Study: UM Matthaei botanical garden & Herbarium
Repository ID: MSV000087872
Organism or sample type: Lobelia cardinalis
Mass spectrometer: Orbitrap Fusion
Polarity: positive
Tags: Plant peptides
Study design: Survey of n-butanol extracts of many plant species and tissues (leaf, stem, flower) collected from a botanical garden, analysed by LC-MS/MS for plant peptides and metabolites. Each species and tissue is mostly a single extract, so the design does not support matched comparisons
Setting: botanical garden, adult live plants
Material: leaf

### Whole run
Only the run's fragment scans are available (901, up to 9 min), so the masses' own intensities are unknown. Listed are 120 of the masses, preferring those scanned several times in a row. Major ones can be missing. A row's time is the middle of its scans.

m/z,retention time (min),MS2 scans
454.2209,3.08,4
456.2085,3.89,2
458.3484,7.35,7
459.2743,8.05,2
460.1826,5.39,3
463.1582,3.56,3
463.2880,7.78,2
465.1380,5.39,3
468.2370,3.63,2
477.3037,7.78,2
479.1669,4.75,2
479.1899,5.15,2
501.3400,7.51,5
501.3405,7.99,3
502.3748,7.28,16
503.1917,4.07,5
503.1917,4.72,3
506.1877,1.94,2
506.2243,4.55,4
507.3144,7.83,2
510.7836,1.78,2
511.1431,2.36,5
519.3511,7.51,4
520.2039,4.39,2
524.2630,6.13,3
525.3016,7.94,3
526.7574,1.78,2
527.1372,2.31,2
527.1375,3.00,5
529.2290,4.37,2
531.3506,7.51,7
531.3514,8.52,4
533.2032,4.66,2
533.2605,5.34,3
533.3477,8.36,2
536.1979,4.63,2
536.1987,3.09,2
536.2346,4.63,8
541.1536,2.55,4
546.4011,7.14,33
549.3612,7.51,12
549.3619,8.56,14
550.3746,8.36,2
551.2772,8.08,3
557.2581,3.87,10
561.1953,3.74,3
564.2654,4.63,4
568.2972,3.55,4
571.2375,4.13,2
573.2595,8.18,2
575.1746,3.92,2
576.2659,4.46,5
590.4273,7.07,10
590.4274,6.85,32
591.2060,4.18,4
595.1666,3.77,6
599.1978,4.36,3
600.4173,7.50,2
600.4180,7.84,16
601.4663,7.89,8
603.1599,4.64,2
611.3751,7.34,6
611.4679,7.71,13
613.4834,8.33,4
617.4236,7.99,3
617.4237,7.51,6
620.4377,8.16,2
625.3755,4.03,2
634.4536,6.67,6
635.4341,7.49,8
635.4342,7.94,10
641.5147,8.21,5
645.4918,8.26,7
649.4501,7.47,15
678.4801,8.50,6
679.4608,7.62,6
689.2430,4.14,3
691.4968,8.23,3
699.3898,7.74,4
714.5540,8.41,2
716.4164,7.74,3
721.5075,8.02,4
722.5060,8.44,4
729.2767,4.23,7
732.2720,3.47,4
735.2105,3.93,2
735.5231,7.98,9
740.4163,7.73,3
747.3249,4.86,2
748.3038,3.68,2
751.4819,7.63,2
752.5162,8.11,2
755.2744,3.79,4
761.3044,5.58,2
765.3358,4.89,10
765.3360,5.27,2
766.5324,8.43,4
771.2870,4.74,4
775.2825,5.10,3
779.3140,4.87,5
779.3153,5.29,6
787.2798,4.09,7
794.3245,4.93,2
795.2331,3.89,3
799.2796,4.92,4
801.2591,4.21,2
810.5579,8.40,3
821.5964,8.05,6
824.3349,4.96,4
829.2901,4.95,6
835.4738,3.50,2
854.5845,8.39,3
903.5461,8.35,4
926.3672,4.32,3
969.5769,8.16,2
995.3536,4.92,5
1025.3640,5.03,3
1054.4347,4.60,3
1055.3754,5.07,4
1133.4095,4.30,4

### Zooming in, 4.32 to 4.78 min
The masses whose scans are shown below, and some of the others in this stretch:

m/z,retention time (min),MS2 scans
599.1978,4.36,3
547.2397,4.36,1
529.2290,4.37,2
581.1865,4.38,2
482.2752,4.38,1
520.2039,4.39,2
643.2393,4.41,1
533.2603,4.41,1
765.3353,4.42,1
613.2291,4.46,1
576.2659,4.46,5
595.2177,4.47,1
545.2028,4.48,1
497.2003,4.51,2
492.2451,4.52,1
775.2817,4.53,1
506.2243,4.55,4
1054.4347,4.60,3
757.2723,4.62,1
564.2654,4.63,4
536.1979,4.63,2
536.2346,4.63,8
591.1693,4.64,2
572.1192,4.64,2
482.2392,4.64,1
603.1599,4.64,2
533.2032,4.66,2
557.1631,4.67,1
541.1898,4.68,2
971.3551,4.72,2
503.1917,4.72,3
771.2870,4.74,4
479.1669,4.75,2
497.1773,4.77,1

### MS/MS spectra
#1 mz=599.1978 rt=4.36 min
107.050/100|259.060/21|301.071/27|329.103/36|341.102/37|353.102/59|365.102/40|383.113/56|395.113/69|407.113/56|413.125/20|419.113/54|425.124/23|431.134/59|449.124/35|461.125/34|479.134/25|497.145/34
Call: Likely Phloretin + C-Hex, C-Hex, O=C(CCc1ccc(O)cc1)c1c(O)c(C2OC(CO)C(O)C(O)C2O)c(O)c(C2OC(CO)C(O)C(O)C2O)c1O (C27H34O15, [M+H]+). Confidence 0.75. Likely class: Linear 1,3-diarylpropanoids.
Ranked candidates for C27H34O15 [M+H]+: Phloretin + C-Hex, C-Hex, O=C(CCc1ccc(O)cc1)c1c(O)c(C2OC(CO)C(O)C(O)C2O)c(O)c(C2OC(CO)C(O)C(O)C2O)c1O 0.75 | O=C(CCc1cc(C2OC(CO)C(O)C(O)C2O)c(O)c(C2OC(CO)C(O)C(O)C2O)c1)c1c(O)cc(O)cc1O 0.04 | none of these 0.21
Peak formulas, by exact mass: m/z 107.050 C7H7O+ hydroxybenzyl | m/z 259.060 C14H11O5+ | m/z 301.071 C16H13O6+ | m/z 329.103 C18H17O6+ | m/z 341.102 C19H17O6+ | m/z 419.113 C24H19O7+ | m/z 431.134 C22H23O9+ | m/z 449.124 C25H21O8+ | m/z 479.134 C26H23O9+ | m/z 497.145 C26H25O10+

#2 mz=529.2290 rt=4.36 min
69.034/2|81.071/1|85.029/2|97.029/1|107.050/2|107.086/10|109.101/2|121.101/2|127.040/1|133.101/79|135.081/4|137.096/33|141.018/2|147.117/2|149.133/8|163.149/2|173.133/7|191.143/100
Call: The ion is C25H37O12+. Confidence 0.96.
Ranked candidates for C25H38O13 [M+H-H2O]+: CC1=CC(=O)CC(C)(C)C1C=CC(C)OC1OC(CO)C(OC2OC(C(=O)O)C(O)C(O)C2O)C(O)C1O 0.18 | CC1=CC(=O)CC(C)(C)C1C=CC(C)OC1OC(CO)C(O)C(O)C1OC1OC(C(=O)O)C(O)C(O)C1O 0.04 | none of these 0.78
Peak formulas, by exact mass: m/z 107.086 C8H11+ | m/z 133.101 C10H13+ | m/z 137.096 C9H13O+ | m/z 149.133 C11H17+ | m/z 173.133 C13H17+ | m/z 191.143 C13H19O+

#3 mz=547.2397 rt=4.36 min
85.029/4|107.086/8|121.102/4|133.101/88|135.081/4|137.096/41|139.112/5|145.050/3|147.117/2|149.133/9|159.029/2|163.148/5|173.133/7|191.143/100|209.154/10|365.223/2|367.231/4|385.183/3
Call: Ion C25H39O13+, likely [M+H]+ of C25H38O13; structure open. Confidence 0.89. Likely class: Fatty Acyls.
Ranked candidates for C25H38O13 [M+H]+: CC1=CC(=O)CC(C)(C)C1C=CC(C)OC1OC(CO)C(O)C(O)C1OC1OC(C(=O)O)C(O)C(O)C1O 0.18 | CC1=CC(=O)CC(C)(C)C1C=CC(C)OC1OC(CO)C(OC2OC(C(=O)O)C(O)C(O)C2O)C(O)C1O 0.15 | CC1=CC(=O)CC(C)(C)C1C=CC(C)OC1OC(CO)C(O)C(OC2OC(C(=O)O)C(O)C(O)C2O)C1O (in silico) 0.04 | none of these 0.63
Peak formulas, by exact mass: m/z 107.086 C8H11+ | m/z 133.101 C10H13+ | m/z 135.081 C9H11O+ | m/z 137.096 C9H13O+ | m/z 139.112 C9H15O+ | m/z 149.133 C11H17+ | m/z 163.148 C12H19+ | m/z 173.133 C13H17+ | m/z 191.143 C13H19O+ | m/z 209.154 C13H21O2+

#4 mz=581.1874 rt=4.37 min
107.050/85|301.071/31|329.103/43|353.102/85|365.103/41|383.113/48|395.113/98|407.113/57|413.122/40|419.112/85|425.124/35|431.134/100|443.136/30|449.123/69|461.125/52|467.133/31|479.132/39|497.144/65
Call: Comes out with scan 1, and the two masses fit one molecule, C27H34O15, as [M+H]+ there and [M+H-H2O]+ here. That would make the ion C27H33O14+.
Peak formulas, by exact mass: m/z 107.050 C7H7O+ | m/z 329.103 C18H17O6+ | m/z 353.102 C20H17O6+ | m/z 383.113 C21H19O7+ | m/z 419.112 C24H19O7+ | m/z 431.134 C22H23O9+ | m/z 443.136 C23H23O9+ | m/z 449.123 C25H21O8+ | m/z 461.125 C26H21O8+ | m/z 467.133 C25H23O9+ | m/z 479.132 C26H23O9+ | m/z 497.144 C26H25O10+

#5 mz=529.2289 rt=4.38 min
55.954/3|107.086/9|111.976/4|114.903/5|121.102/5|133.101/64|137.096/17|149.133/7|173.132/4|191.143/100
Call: Comes out with scan 3, and together they fit one molecule, C25H38O13, as [M+H]+ there and [M+H-H2O]+ here. So this ion is probably C25H37O12+.
Ranked candidates for C25H38O13 [M+H-H2O]+: CC1=CC(=O)CC(C)(C)C1C=CC(C)OC1OC(CO)C(OC2OC(C(=O)O)C(O)C(O)C2O)C(O)C1O 0.18 | CC1=CC(=O)CC(C)(C)C1C=CC(C)OC1OC(CO)C(O)C(O)C1OC1OC(C(=O)O)C(O)C(O)C1O 0.04 | none of these 0.78
Peak formulas, by exact mass: m/z 107.086 C8H11+ | m/z 121.102 C9H13+ | m/z 133.101 C10H13+ | m/z 137.096 C9H13O+ | m/z 149.133 C11H17+ | m/z 173.132 C13H17+ | m/z 191.143 C13H19O+

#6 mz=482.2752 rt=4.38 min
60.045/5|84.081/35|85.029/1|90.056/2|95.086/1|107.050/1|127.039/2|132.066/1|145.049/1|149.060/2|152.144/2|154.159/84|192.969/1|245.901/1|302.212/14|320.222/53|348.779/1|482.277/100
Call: Best ion formula, uncertain: C25H40NO8+. A better scan would help confirm this. Confidence 0.84.
Peak formulas, by exact mass: m/z 60.045 C2H6NO+ | m/z 84.081 C5H10N+ | m/z 154.159 C10H20N+ | m/z 302.212 C19H28NO2+ | m/z 320.222 C19H30NO3+ | m/z 482.277 precursor

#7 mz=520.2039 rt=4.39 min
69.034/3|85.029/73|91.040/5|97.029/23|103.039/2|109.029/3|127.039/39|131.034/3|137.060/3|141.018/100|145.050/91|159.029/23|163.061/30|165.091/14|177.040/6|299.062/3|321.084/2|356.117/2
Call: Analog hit: 2-(hydroxymethyl)-6-[[3,4,5-trihydroxy-6-(4-prop-2-enylphenoxy)oxan-2-yl]methoxy]oxane-3,4,5-triol | C=CCc1ccc(OC2OC(COC3OC(CO)C(O)C(O)C3O)C(O)C(O)C2O)cc1 | [M+NH4]+ | delta +43.9898 | +CO2. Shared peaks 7, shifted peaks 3. That gives C22H30O13 ([M+NH4]+). Treat the relationship as a lead only.
Peak formulas, by exact mass: m/z 85.029 C4H5O2+ | m/z 91.040 C3H7O3+ | m/z 97.029 C5H5O2+ | m/z 103.039 C4H7O3+ | m/z 109.029 C6H5O2+ | m/z 127.039 C6H7O3+ | m/z 131.034 C5H7O4+ | m/z 141.018 C6H5O4+ | m/z 145.050 C6H9O4+ | m/z 159.029 C6H7O5+ | m/z 163.061 C6H11O5+

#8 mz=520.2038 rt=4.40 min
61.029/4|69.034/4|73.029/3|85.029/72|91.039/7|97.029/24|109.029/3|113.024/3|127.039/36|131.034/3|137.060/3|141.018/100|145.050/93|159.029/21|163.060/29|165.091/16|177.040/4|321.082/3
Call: Level 3: related to the [M+NH4]+ ion of 2-(hydroxymethyl)-6-[[3,4,5-trihydroxy-6-(4-prop-2-enylphenoxy)oxan-2-yl]methoxy]oxane-3,4,5-triol, C=CCc1ccc(OC2OC(COC3OC(CO)C(O)C(O)C3O)C(O)C(O)C2O)cc1, with +CO2 (+43.9898 Da). 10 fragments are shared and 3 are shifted. That gives C22H30O13 ([M+NH4]+). The link is tentative.
Peak formulas, by exact mass: m/z 73.029 C3H5O2+ | m/z 85.029 C4H5O2+ | m/z 91.039 C3H7O3+ | m/z 97.029 C5H5O2+ | m/z 109.029 C6H5O2+ | m/z 127.039 C6H7O3+ | m/z 131.034 C5H7O4+ | m/z 141.018 C6H5O4+ | m/z 145.050 C6H9O4+ | m/z 159.029 C6H7O5+ | m/z 163.060 C6H11O5+

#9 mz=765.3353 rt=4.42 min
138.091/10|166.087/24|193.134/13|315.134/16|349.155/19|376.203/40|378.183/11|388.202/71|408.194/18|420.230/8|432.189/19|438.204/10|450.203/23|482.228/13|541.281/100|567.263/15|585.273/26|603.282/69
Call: Mass differences fit C6H10O5 to 603.282, C6H12O6 to 585.273.

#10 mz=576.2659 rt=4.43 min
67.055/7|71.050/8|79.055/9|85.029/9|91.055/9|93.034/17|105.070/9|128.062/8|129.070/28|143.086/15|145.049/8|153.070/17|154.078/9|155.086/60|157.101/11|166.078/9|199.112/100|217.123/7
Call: Ion C26H42NO13+, likely [M+NH4]+ of C26H38O13; structure open. Confidence 1.00. Likely class: Fatty Acyls.
Ranked candidates for C26H38O13 [M+NH4]+: OCC=CC#CC#CC=CC(CCCCO)OC1OC(CO)C(O)C(O)C1OC1OC(CO)C(O)C(O)C1O 0.10 | CC=CC#CC#CC(O)C(C=CCCCO)OC1OC(COC2OC(CO)C(O)C(O)C2O)C(O)C(O)C1O 0.07 | OCCCCC(C=CC#CC#CC=CCOC1OC(CO)C(O)C(O)C1O)OC1OC(CO)C(O)C(O)C1O 0.04 | none of these 0.79
Peak formulas, by exact mass: m/z 67.055 C5H7+ | m/z 71.050 C4H7O+ | m/z 79.055 C6H7+ | m/z 85.029 C4H5O2+ | m/z 91.055 C7H7+ | m/z 93.034 C6H5O+ | m/z 105.070 C8H9+ | m/z 129.070 C10H9+ | m/z 143.086 C11H11+ | m/z 145.049 C6H9O4+ | m/z 153.070 C12H9+ | m/z 155.086 C12H11+ | m/z 157.101 C12H13+ | m/z 199.112 C14H15O+ | m/z 217.123 C14H17O2+

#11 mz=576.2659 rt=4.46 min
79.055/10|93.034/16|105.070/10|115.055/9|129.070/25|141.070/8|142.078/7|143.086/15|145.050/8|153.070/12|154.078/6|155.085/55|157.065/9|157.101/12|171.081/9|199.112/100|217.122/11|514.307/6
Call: Ion C26H42NO13+, likely [M+NH4]+ of C26H38O13; structure open. Confidence 0.96. Likely class: Fatty Acyls.
Ranked candidates for C26H38O13 [M+NH4]+: OCC=CC#CC#CC=CC(CCCCO)OC1OC(CO)C(O)C(O)C1OC1OC(CO)C(O)C(O)C1O 0.10 | CC=CC#CC#CC(O)C(C=CCCCO)OC1OC(COC2OC(CO)C(O)C(O)C2O)C(O)C(O)C1O 0.07 | OCCCCC(C=CC#CC#CC=CCOC1OC(CO)C(O)C(O)C1O)OC1OC(CO)C(O)C(O)C1O 0.04 | none of these 0.79
Peak formulas, by exact mass: m/z 79.055 C6H7+ | m/z 93.034 C6H5O+ | m/z 105.070 C8H9+ | m/z 115.055 C9H7+ | m/z 129.070 C10H9+ | m/z 141.070 C11H9+ | m/z 143.086 C11H11+ | m/z 145.050 C6H9O4+ | m/z 153.070 C12H9+ | m/z 155.085 C12H11+ | m/z 157.065 C11H9O+ | m/z 157.101 C12H13+ | m/z 171.081 C12H11O+ | m/z 199.112 C14H15O+ | m/z 217.122 C14H17O2+

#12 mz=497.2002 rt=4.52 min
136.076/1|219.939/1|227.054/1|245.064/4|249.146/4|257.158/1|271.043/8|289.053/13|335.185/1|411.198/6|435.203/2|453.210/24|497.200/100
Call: Ion C22H34NaO11+, likely [M+Na]+ of C22H34O11; structure open. Confidence 0.94.
Peak formulas, by exact mass: m/z 227.054 C10H11O6+ | m/z 245.064 C8H14NaO7+ | m/z 249.146 C13H22NaO3+ | m/z 271.043 C9H12NaO8+ | m/z 289.053 C9H14NaO9+ | m/z 335.185 C19H27O5+ | m/z 411.198 C19H32NaO8+ loss of C3H2O3 | m/z 453.210 C21H34NaO9+ loss of CO2 | m/z 497.200 precursor

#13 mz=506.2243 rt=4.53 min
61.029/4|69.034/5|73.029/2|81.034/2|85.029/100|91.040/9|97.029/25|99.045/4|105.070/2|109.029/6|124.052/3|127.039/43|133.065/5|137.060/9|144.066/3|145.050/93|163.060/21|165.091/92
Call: Level 3: related to the [M+NH4]+ ion of a known compound, C=CCc1ccc(OC2OC(COC3OC(CO)C(O)C(O)C3O)C(O)C(O)C2O)c(O)c1, with +CH2 (+14.0157 Da). 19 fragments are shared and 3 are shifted. That gives C22H32O12 ([M+NH4]+). Probably one more CH2 (methylated form or homolog); the site is not known.
Peak formulas, by exact mass: m/z 61.029 C2H5O2+ | m/z 69.034 C4H5O+ | m/z 73.029 C3H5O2+ | m/z 81.034 C5H5O+ | m/z 85.029 C4H5O2+ | m/z 91.040 C3H7O3+ | m/z 97.029 C5H5O2+ | m/z 99.045 C5H7O2+ | m/z 105.070 C8H9+ | m/z 109.029 C6H5O2+ | m/z 127.039 C6H7O3+ | m/z 133.065 C9H9O+ | m/z 137.060 C8H9O2+ | m/z 145.050 C6H9O4+ | m/z 163.060 C6H11O5+ | m/z 165.091 C10H13O2+

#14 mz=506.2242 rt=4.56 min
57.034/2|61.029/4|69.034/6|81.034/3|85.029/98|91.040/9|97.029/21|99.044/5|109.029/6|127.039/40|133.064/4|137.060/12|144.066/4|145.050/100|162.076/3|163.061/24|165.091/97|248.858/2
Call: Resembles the [M+NH4]+ spectrum of a known compound (C=CCc1ccc(OC2OC(COC3OC(CO)C(O)C(O)C3O)C(O)C(O)C2O)c(O)c1, m/z 492.2076); the precursor differs by +CH2. 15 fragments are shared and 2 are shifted. So [M+NH4]+ of C22H32O12. Suggests one more CH2 (methylated form or homolog). The formula is firmer than the structure.
Peak formulas, by exact mass: m/z 57.034 C3H5O+ | m/z 61.029 C2H5O2+ | m/z 69.034 C4H5O+ | m/z 81.034 C5H5O+ | m/z 85.029 C4H5O2+ | m/z 91.040 C3H7O3+ | m/z 97.029 C5H5O2+ | m/z 99.044 C5H7O2+ | m/z 109.029 C6H5O2+ | m/z 127.039 C6H7O3+ | m/z 133.064 C9H9O+ | m/z 137.060 C8H9O2+ | m/z 145.050 C6H9O4+ | m/z 163.061 C6H11O5+ | m/z 165.091 C10H13O2+

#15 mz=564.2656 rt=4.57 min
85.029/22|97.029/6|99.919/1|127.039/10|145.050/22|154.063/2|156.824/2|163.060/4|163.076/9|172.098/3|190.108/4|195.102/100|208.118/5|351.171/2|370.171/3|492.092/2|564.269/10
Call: Ion C25H42NO13+, likely [M+NH4]+ of C25H38O13; structure open. Confidence 0.89.
Peak formulas, by exact mass: m/z 85.029 C4H5O2+ | m/z 97.029 C5H5O2+ | m/z 127.039 C6H7O3+ | m/z 145.050 C6H9O4+ | m/z 163.060 C6H11O5+ | m/z 163.076 C10H11O2+ | m/z 195.102 C11H15O3+ | m/z 208.118 C8H18NO5+ | m/z 564.269 precursor

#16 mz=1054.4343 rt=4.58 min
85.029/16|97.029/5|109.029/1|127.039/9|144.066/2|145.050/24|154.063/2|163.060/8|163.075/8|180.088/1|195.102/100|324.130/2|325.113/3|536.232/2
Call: Ion C46H72NO26+, likely [2M+NH4]+ of C23H34O13; structure open. This ion alone may not settle the call. Confidence 0.81.
Peak formulas, by exact mass: m/z 85.029 C4H5O2+ | m/z 97.029 C5H5O2+ | m/z 127.039 C6H7O3+ | m/z 145.050 C6H9O4+ | m/z 163.060 C6H11O5+ | m/z 163.075 C10H11O2+ | m/z 195.102 C11H15O3+

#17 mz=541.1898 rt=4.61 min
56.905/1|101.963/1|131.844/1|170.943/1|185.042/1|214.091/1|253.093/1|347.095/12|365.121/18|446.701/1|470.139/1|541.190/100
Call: Best ion formula, uncertain: C23H34NaO13+. Confidence 0.64.
Ranked candidates for C23H34O13 [M+Na]+: C=CCc1cc(OC)c(OC2OC(COC3OC(CO)C(O)C(O)C3O)C(O)C(O)C2O)c(OC)c1 0.12 | none of these 0.88
Peak formulas, by exact mass: m/z 185.042 C6H10NaO5+ | m/z 253.093 C9H17O8+ | m/z 347.095 C12H20NaO10+ | m/z 365.121 C16H22NaO8+ | m/z 541.190 precursor

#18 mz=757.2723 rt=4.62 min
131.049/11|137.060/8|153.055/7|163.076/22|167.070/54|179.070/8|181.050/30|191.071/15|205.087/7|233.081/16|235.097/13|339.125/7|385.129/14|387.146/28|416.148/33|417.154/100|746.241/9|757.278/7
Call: Best ion formula, uncertain: C38H45O16+. Confidence 0.51.
Peak formulas, by exact mass: m/z 131.049 C9H7O+ | m/z 137.060 C8H9O2+ | m/z 153.055 C8H9O3+ | m/z 163.076 C10H11O2+ | m/z 167.070 C9H11O3+ | m/z 179.070 C10H11O3+ | m/z 181.050 C9H9O4+ | m/z 191.071 C11H11O3+ | m/z 205.087 C12H13O3+ | m/z 233.081 C13H13O4+ | m/z 235.097 C13H15O4+ | m/z 385.129 C21H21O7+ | m/z 387.146 C21H23O7+ | m/z 416.148 C22H24O8+• | m/z 417.154 C22H25O8+ | m/z 757.278 precursor

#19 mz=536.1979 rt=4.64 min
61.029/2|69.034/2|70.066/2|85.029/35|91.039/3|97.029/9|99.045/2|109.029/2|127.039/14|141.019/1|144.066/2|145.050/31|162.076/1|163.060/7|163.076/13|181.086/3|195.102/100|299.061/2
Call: Ion C22H34NO14+, likely [M+NH4]+ of C22H30O14; structure open. Confidence 0.94.
Peak formulas, by exact mass: m/z 85.029 C4H5O2+ | m/z 97.029 C5H5O2+ | m/z 127.039 C6H7O3+ | m/z 145.050 C6H9O4+ | m/z 163.060 C6H11O5+ | m/z 163.076 C10H11O2+ | m/z 195.102 C11H15O3+

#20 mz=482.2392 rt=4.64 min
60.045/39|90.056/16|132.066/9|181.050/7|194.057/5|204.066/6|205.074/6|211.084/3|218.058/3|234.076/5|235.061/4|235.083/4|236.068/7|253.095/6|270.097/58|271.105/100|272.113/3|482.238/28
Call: Tentative formulas, best first: C24H36NO9+, score 0.69. Under C24H36NO9+: fragment formulas: 270.097 C12H16NO6+, 234.076 C12H12NO4+, 204.066 C11H10NO3+, 181.050 C9H9O4+.

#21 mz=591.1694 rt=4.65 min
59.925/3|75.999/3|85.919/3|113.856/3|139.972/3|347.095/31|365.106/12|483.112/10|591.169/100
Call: Ion C26H32NaO14+, likely [M+Na]+ of C26H32O14; structure open. Confidence 0.96.
Ranked candidates for C26H32O14 [M+Na]+: O=C(OCc1ccccc1)c1c(O)cccc1OC1OC(COC2OC(CO)C(O)C(O)C2O)C(O)C(O)C1O (in silico) 0.13 | none of these 0.87
Peak formulas, by exact mass: m/z 347.095 C12H20NaO10+ | m/z 365.106 C12H22NaO11+ | m/z 591.169 precursor

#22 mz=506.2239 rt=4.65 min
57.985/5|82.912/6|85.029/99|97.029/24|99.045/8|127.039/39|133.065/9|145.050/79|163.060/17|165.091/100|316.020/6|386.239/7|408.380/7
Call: Ion C22H36NO12+, likely [M+NH4]+ of C22H32O12; structure open. Confidence 0.99.
Ranked candidates for C22H32O12 [M+NH4]+: Eugenol gentiobioside, C=CCc1ccc(OC2OC(COC3OC(CO)C(O)C(O)C3O)C(O)C(O)C2O)c(OC)c1 0.48 | none of these 0.52
Peak formulas, by exact mass: m/z 85.029 C4H5O2+ | m/z 97.029 C5H5O2+ | m/z 99.045 C5H7O2+ | m/z 127.039 C6H7O3+ | m/z 133.065 C9H9O+ | m/z 145.050 C6H9O4+ | m/z 163.060 C6H11O5+ | m/z 165.091 C10H13O2+

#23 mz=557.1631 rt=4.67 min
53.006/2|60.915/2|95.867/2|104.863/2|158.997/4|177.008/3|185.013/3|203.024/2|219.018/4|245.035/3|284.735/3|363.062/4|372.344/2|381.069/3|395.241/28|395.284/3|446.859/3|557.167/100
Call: The ion is C26H30NaO12+. A better scan would help confirm this.

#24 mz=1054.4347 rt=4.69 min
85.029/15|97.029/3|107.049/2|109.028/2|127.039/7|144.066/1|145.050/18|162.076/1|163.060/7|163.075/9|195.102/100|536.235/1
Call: Ion C46H72NO26+, likely [2M+NH4]+ of C23H34O13; structure open. This ion alone may not settle the call. Confidence 0.82.
Peak formulas, by exact mass: m/z 85.029 C4H5O2+ | m/z 127.039 C6H7O3+ | m/z 145.050 C6H9O4+ | m/z 163.060 C6H11O5+ | m/z 163.075 C10H11O2+ | m/z 195.102 C11H15O3+

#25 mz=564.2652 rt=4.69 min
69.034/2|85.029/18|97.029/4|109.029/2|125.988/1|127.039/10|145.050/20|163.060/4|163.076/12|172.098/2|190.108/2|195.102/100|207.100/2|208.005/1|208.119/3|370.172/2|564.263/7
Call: Ion C25H42NO13+, likely [M+NH4]+ of C25H38O13; structure open. Confidence 0.89.
Peak formulas, by exact mass: m/z 85.029 C4H5O2+ | m/z 97.029 C5H5O2+ | m/z 127.039 C6H7O3+ | m/z 145.050 C6H9O4+ | m/z 163.060 C6H11O5+ | m/z 163.076 C10H11O2+ | m/z 195.102 C11H15O3+ | m/z 564.263 precursor

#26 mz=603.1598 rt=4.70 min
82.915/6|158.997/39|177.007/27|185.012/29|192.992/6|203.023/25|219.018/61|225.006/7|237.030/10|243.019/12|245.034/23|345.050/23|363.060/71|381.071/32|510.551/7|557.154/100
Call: Best ion formula, uncertain: C27H30NaO14+. The selected precursor is its M+2 isotope peak.

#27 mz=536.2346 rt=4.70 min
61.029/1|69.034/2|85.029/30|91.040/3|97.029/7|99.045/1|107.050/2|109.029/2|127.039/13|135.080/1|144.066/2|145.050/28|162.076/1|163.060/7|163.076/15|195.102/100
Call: Comes out with scan 16, and the two masses fit one molecule, C23H34O13, as [2M+NH4]+ there and [M+NH4]+ here. Tentatively C=CCc1cc(OC)c(OC2OC(COC3OC(CO)C(O)C(O)C3O)C(O)C(O)C2O)c(OC)c1 or a related isomer (C23H34O13, [M+NH4]+). Confidence 0.52.
Ranked candidates for C23H34O13 [M+NH4]+: C=CCc1cc(OC)c(OC2OC(COC3OC(CO)C(O)C(O)C3O)C(O)C(O)C2O)c(OC)c1 0.23 | none of these 0.77
Peak formulas, by exact mass: m/z 85.029 C4H5O2+ | m/z 97.029 C5H5O2+ | m/z 127.039 C6H7O3+ | m/z 145.050 C6H9O4+ | m/z 163.060 C6H11O5+ | m/z 163.076 C10H11O2+ | m/z 195.102 C11H15O3+

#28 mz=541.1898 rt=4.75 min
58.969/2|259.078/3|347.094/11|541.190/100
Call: Appears at about the same time as scan 27, and the two masses fit one molecule, C23H34O13, as [M+NH4]+ there and [M+Na]+ here. The ion is then C23H34NaO13+.
Peak formulas, by exact mass: m/z 347.094 C12H20NaO10+ | m/z 541.190 precursor

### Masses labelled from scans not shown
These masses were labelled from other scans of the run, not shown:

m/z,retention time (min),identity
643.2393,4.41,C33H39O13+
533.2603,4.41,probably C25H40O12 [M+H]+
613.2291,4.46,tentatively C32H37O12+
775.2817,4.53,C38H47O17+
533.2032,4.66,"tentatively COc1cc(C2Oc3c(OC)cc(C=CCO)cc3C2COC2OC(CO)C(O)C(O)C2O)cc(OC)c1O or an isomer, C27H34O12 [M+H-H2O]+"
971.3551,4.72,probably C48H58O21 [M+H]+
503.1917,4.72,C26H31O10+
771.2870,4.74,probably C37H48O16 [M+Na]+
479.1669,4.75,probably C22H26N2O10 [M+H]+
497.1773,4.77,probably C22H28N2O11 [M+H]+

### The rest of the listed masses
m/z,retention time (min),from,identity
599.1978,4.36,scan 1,"likely Phloretin + C-Hex, C-Hex, C27H34O15 [M+H]+"
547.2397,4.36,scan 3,probably C25H38O13 [M+H]+
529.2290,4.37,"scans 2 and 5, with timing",probably [M+H-H2O]+ of the molecule that gives 547.2397 (C25H38O13)
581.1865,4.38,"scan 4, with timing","probably [M+H-H2O]+ of the molecule that gives 599.1978 (likely Phloretin + C-Hex, C-Hex)"
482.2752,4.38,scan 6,tentatively C25H40NO8+
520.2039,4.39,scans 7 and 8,probably C22H30O13 [M+NH4]+
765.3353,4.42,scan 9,no label
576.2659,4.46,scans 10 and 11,probably C26H38O13 [M+NH4]+
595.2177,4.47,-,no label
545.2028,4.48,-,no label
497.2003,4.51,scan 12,probably C22H34O11 [M+Na]+
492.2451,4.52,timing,probably [M+NH4]+ of the molecule that gives 497.2003 (C22H34O11)
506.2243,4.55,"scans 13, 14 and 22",probably C22H32O12 [M+NH4]+
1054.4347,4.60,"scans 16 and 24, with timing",probably [2M+NH4]+ of the molecule that gives 536.2346 (C23H34O13)
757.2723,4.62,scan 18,tentatively C38H45O16+
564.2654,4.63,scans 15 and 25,probably C25H38O13 [M+NH4]+
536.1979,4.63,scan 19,probably C22H30O14 [M+NH4]+
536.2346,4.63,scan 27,"tentatively C=CCc1cc(OC)c(OC2OC(COC3OC(CO)C(O)C(O)C3O)C(O)C(O)C2O)c(OC)c1 or an isomer, C23H34O13 [M+NH4]+"
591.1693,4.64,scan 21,probably C26H32O14 [M+Na]+
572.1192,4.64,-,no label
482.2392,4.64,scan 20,no label
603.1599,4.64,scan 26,perhaps an isotope peak of C27H30NaO14+
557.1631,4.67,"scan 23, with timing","probably C26H30NaO12+, though it may just be [M+K]+ of the molecule that gives 536.2346 (C23H34O13)"
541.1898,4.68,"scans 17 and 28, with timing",probably [M+Na]+ of the molecule that gives 536.2346 (C23H34O13)

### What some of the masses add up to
- At 4.36 min, 2 masses probably come from one molecule, likely Phloretin + C-Hex, C-Hex (C27H34O15): 599.1978 [M+H]+ and 581.1865 [M+H-H2O]+.
- At 4.36 min, 2 masses probably come from one molecule, C25H38O13: 547.2397 [M+H]+ and 529.2290 [M+H-H2O]+.
- At 4.51 min, 2 masses probably come from one molecule, C22H34O11: 497.2003 [M+Na]+ and 492.2451 [M+NH4]+.
- At 4.63 min, 3 masses probably come from one molecule, tentatively C=CCc1cc(OC)c(OC2OC(COC3OC(CO)C(O)C(O)C3O)C(O)C(O)C2O)c(OC)c1 or an isomer (C23H34O13): 536.2346 [M+NH4]+, 541.1898 [M+Na]+ and 1054.4347 [2M+NH4]+.